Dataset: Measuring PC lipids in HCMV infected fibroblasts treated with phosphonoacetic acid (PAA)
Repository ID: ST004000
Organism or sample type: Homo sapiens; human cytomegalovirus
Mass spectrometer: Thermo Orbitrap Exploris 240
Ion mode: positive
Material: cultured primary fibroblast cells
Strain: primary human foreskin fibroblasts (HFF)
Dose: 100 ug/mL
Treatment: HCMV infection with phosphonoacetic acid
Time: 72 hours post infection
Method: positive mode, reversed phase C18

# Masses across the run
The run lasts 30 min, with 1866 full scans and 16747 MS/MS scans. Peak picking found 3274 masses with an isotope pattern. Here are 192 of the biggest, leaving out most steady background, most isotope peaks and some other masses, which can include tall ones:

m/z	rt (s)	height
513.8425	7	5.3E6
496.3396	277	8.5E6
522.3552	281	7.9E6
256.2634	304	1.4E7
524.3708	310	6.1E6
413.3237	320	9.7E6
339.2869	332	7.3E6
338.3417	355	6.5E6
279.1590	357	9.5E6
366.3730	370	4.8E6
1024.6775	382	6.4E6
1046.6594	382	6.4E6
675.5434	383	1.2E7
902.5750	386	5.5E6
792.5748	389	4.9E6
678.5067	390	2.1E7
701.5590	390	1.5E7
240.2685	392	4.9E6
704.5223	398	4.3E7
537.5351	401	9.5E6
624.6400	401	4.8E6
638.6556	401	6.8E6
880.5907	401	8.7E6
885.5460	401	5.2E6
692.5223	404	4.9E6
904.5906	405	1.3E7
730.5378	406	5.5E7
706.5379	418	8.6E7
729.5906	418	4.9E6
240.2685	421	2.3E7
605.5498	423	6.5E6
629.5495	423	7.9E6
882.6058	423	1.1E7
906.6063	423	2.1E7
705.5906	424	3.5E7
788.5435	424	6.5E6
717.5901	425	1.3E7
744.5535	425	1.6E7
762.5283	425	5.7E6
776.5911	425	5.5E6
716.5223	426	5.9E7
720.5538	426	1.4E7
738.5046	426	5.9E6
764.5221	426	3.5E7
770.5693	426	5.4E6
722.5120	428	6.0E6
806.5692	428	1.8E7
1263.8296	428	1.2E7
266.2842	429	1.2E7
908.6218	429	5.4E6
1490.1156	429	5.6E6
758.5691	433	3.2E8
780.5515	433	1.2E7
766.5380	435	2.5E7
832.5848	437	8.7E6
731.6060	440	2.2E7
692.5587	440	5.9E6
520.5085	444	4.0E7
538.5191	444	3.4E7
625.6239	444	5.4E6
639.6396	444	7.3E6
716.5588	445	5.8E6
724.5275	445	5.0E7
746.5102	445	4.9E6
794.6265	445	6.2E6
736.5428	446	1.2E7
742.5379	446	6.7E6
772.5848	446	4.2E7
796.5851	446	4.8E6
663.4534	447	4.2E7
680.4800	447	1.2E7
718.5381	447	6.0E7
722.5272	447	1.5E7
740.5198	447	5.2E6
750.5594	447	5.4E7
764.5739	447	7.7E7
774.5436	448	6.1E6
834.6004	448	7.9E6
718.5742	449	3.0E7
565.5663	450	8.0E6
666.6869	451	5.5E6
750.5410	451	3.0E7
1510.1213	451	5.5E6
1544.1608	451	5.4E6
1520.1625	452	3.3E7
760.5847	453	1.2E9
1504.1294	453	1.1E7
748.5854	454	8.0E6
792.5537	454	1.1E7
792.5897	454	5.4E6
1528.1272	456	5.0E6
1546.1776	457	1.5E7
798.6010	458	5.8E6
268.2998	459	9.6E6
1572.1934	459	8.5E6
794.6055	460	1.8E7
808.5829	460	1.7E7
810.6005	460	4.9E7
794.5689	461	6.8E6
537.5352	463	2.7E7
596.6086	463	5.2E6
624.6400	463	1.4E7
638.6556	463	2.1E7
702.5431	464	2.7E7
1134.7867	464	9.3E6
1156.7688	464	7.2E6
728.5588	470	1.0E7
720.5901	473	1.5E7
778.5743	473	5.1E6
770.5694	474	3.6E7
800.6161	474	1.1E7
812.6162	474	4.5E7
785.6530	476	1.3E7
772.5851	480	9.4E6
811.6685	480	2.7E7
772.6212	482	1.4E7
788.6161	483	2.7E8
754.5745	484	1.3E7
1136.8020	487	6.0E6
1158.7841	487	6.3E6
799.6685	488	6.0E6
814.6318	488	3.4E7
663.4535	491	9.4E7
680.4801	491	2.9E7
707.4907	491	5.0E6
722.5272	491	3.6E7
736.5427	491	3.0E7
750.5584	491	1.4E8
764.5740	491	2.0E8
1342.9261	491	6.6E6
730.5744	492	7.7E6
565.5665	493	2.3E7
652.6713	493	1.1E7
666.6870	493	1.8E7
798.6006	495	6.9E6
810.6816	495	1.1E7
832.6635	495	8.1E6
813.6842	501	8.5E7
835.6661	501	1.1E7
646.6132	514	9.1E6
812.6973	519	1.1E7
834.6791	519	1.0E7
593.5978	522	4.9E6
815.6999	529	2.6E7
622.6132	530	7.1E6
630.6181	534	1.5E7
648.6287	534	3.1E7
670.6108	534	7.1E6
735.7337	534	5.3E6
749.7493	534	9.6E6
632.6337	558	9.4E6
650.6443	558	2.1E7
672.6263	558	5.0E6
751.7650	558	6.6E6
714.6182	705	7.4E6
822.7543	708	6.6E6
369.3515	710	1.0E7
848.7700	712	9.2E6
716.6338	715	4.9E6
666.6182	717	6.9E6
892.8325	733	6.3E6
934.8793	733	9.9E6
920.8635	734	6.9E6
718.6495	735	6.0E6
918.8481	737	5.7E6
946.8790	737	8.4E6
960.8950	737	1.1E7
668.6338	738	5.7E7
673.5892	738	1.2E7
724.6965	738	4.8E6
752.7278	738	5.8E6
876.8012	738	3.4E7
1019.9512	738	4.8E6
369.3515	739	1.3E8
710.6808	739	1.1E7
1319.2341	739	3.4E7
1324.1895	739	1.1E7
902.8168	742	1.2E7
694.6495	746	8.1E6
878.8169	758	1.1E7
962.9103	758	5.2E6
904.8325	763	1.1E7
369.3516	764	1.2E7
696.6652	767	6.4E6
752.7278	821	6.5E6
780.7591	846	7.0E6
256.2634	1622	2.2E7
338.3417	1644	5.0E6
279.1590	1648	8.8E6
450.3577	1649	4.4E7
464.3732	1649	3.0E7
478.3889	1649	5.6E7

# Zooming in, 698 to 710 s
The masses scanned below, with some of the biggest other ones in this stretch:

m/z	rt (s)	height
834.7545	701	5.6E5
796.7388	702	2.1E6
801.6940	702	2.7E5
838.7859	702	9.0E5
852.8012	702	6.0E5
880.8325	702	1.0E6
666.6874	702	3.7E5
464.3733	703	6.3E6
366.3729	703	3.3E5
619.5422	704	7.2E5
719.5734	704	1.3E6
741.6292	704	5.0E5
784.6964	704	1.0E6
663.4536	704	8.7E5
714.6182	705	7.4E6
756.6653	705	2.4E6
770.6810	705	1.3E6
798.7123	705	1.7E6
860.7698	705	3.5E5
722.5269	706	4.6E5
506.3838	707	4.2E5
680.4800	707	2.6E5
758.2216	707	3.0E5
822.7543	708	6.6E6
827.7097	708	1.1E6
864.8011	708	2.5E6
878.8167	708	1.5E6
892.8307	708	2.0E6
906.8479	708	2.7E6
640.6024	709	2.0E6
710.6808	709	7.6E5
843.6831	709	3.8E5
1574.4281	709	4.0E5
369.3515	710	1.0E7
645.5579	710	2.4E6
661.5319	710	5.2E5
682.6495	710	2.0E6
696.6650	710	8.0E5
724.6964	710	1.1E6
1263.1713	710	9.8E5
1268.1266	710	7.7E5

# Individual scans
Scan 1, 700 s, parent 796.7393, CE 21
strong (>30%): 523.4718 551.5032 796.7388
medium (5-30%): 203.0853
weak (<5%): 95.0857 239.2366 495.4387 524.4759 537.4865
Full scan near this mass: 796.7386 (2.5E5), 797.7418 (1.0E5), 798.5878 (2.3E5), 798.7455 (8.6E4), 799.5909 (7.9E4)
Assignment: triacylglycerol; TG 46:0; C49H94O6; [M+NH4]+.
Peak formulas, by exact mass:
  95.0857 C7H11+
  523.4718 C33H63O4+
  537.4865 C34H65O4+
  551.5032 C35H67O4+
  796.7388 precursor

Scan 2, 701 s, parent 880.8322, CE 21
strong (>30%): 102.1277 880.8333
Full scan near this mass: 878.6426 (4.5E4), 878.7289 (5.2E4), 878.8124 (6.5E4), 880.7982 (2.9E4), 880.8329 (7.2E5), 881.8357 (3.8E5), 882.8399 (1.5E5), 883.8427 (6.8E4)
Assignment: Ion formula probably C55H110NO6+. This scan alone may not settle the call. Confidence 0.86.

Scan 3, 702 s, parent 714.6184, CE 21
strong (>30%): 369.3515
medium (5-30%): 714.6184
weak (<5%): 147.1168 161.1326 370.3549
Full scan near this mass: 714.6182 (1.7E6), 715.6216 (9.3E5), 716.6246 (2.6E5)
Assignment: [M+NH4]+ of CE 22:6, C49H76O2 (rule-based lipid annotation).
Peak formulas, by exact mass:
  369.3515 C27H45+
  714.6184 precursor

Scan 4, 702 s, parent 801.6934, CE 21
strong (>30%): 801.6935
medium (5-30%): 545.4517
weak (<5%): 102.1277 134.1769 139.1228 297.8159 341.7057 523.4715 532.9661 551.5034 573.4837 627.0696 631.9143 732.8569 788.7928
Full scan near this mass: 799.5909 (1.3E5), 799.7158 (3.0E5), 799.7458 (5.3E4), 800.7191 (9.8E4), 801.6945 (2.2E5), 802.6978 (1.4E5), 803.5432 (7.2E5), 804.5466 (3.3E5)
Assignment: Comes out with scan 1, and the two masses fit one molecule, C49H94O6, as [M+NH4]+ there and [M+Na]+ here. The ion is then C49H94NaO6+.

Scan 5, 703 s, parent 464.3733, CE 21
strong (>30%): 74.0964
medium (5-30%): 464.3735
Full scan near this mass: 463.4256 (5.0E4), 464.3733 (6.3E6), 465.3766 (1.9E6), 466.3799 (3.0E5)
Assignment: Ion formula probably C28H50NO4+. Confidence 0.78.
Peak formulas, by exact mass:
  74.0964 C4H12N+
  464.3735 precursor

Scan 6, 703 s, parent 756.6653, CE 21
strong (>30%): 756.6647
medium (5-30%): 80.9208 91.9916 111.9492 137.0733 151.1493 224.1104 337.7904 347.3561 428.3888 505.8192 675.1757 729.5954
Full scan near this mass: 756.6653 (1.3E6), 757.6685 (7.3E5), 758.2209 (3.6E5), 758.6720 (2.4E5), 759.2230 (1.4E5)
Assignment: Likely siloxane background ion. This scan alone may not settle the call. Confidence 0.93.

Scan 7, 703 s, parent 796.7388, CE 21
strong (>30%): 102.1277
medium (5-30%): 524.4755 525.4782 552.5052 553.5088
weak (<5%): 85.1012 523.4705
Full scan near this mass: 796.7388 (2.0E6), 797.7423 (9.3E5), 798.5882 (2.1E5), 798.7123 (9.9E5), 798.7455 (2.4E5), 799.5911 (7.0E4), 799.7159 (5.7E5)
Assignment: Ion formula C49H98NO6+; adduct and structure open. Confidence 0.98. Class: Glycerolipids.
Peak formulas, by exact mass:
  85.1012 C6H13+
  523.4705 C33H63O4+

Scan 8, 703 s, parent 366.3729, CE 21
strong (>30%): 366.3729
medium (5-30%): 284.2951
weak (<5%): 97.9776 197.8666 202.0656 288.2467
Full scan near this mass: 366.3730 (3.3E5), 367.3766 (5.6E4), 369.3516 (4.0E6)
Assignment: Ion formula probably C24H48NO+. Confidence 0.89.
Peak formulas, by exact mass:
  284.2951 C18H38NO+
  366.3729 precursor

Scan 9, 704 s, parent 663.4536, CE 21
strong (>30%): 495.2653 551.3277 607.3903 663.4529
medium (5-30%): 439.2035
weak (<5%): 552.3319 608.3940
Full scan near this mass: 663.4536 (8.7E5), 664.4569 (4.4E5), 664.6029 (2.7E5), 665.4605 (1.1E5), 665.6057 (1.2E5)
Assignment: [M+H]+ of C42H63O4P; probably Tris(2,4-di-tert-butylphenyl)phosphate, CC(C)(C)c1ccc(OP(=O)(Oc2ccc(C(C)(C)C)cc2C(C)(C)C)Oc2ccc(C(C)(C)C)cc2C(C)(C)C)c(C(C)(C)C)c1 or a near isomer. Confidence 0.75. Class: Organic phosphoric acids and derivatives.
Peak formulas, by exact mass:
  439.2035 C26H32O4P+
  495.2653 C30H40O4P+
  551.3277 C34H48O4P+
  607.3903 C38H56O4P+
  663.4529 precursor
Possible structures for C42H63O4P [M+H]+ (probability):
  Tris(2,4-di-tert-butylphenyl)phosphate, CC(C)(C)c1ccc(OP(=O)(Oc2ccc(C(C)(C)C)cc2C(C)(C)C)Oc2ccc(C(C)(C)C)cc2C(C)(C)C)c(C(C)(C)C)c1 0.40
  tris(3,5-ditert-butylphenyl) phosphate, CC(C)(C)c1cc(OP(=O)(Oc2cc(C(C)(C)C)cc(C(C)(C)C)c2)Oc2cc(C(C)(C)C)cc(C(C)(C)C)c2)cc(C(C)(C)C)c1 0.04
  other 0.56

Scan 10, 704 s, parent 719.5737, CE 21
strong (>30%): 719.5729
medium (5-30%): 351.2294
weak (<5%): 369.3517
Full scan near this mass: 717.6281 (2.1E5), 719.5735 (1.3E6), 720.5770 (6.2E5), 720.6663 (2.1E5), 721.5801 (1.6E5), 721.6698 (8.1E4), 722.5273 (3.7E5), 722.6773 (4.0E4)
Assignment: Appears at about the same time as scan 3, and the two masses fit one molecule, C49H76O2, as [M+NH4]+ there and [M+Na]+ here. Probably CE 22:6, C49H76O2, as [M+Na]+. Confidence 0.79.
Peak formulas, by exact mass:
  351.2294 C22H32NaO2+
  719.5729 precursor

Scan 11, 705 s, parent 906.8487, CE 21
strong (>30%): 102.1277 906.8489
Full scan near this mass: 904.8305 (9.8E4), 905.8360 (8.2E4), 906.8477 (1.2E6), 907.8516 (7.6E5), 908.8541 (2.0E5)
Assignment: Ion formula probably C57H112NO6+. Confidence 0.82.

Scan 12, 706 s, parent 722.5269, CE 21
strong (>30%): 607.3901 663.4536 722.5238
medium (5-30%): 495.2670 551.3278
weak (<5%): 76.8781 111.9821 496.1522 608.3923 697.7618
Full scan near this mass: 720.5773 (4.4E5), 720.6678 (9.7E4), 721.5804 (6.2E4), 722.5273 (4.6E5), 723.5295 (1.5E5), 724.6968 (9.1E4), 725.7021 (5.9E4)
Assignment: Losses from the precursor: C3H9N to 663.4536. Ranked ion formulas (unconfirmed): C45H73NO4P+ 0.24. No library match.

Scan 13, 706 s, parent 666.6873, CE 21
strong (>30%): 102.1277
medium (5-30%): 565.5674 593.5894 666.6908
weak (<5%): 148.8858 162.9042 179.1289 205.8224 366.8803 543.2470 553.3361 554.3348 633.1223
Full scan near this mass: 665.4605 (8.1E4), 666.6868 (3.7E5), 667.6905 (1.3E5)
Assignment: Ranked ion formulas (unconfirmed): C42H88N3O2+ 0.10. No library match.

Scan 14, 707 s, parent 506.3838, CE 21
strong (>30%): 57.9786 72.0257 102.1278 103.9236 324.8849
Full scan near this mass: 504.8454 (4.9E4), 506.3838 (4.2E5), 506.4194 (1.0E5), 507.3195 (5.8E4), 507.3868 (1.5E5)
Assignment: Ion formula probably C30H52NO5+. Some main peaks are unassigned, so the spectrum may be mixed.

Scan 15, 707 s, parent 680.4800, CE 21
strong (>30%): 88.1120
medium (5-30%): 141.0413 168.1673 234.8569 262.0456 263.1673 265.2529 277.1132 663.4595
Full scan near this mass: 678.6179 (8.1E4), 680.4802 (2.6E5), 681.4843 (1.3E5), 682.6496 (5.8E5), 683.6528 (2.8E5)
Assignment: Ion formula C42H67NO4P+; adduct and structure open. This ion alone may not settle the call. Confidence 0.93.
Peak formulas, by exact mass:
  263.1673 C19H21N+•
  265.2529 C18H33O+

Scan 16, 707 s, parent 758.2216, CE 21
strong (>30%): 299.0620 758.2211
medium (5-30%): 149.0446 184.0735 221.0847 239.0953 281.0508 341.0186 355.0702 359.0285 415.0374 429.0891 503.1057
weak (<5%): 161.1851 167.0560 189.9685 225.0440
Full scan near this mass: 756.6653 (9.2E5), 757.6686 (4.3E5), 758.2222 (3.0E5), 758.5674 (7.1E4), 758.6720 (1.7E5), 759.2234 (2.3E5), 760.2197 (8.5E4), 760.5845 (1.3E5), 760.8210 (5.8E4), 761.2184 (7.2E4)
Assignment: No confident formula. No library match. The spectrum may be mixed.

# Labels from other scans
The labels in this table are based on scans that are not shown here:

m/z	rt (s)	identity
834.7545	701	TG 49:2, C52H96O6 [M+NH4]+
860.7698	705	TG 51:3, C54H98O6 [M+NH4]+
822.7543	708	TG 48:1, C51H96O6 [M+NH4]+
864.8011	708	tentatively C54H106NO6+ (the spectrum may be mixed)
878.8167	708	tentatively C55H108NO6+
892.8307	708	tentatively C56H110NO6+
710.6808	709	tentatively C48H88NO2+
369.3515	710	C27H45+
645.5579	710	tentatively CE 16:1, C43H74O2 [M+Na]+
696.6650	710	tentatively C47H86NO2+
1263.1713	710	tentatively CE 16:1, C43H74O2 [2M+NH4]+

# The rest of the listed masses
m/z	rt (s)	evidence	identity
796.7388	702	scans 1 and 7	TG 46:0, C49H94O6 [M+NH4]+
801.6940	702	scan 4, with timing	probably [M+Na]+ of the molecule that gives 796.7388 (TG 46:0)
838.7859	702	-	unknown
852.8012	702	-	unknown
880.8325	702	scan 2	tentatively C55H110NO6+
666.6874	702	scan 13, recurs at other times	unknown (perhaps background, or a peak's tail)
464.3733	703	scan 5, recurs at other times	tentatively C28H50NO4+ (perhaps background, or a peak's tail)
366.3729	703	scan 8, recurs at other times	tentatively C24H48NO+ (perhaps background, or a peak's tail)
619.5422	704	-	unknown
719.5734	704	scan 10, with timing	probably [M+Na]+ of the molecule that gives 714.6182 (CE 22:6)
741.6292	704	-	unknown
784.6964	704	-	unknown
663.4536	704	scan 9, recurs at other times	likely Tris(2,4-di-tert-butylphenyl)phosphate or an isomer, C42H63O4P [M+H]+, usually a lab contaminant (perhaps background, or a peak's tail)
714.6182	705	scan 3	CE 22:6, C49H76O2 [M+NH4]+
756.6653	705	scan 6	probably a siloxane background ion
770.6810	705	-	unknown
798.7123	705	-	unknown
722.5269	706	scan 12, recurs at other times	unknown (perhaps background, or a peak's tail)
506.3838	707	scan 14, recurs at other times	tentatively C30H52NO5+ (the spectrum may be mixed) (perhaps background, or a peak's tail)
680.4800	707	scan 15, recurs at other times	probably C42H67NO4P+ (perhaps background, or a peak's tail)
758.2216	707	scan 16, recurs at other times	unknown (perhaps background, or a peak's tail)
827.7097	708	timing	probably [M+Na]+ of the molecule that gives 822.7543 (TG 48:1)
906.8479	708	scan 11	tentatively C57H112NO6+
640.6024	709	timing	probably [M+NH4]+ of the molecule that gives 645.5579 (tentatively CE 16:1)
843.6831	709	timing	probably [M+K]+ of the molecule that gives 822.7543 (TG 48:1)
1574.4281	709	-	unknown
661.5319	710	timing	probably [M+K]+ of the molecule that gives 645.5579 (tentatively CE 16:1)
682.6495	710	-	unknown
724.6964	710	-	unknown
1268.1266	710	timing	probably [2M+Na]+ of the molecule that gives 645.5579 (tentatively CE 16:1)

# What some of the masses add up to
- At 702 s, 2 masses probably come from one molecule, TG 46:0 (C49H94O6): 796.7388 [M+NH4]+ and 801.6940 [M+Na]+.
- At 705 s, 2 masses probably come from one molecule, CE 22:6 (C49H76O2): 714.6182 [M+NH4]+ and 719.5734 [M+Na]+.
- At 708 s, 3 masses probably come from one molecule, TG 48:1 (C51H96O6): 822.7543 [M+NH4]+, 827.7097 [M+Na]+ and 843.6831 [M+K]+.
- At 710 s, 4 masses probably come from one molecule, tentatively CE 16:1 (C43H74O2): 645.5579 [M+Na]+, 640.6024 [M+NH4]+, 661.5319 [M+K]+ and 1268.1266 [2M+Na]+.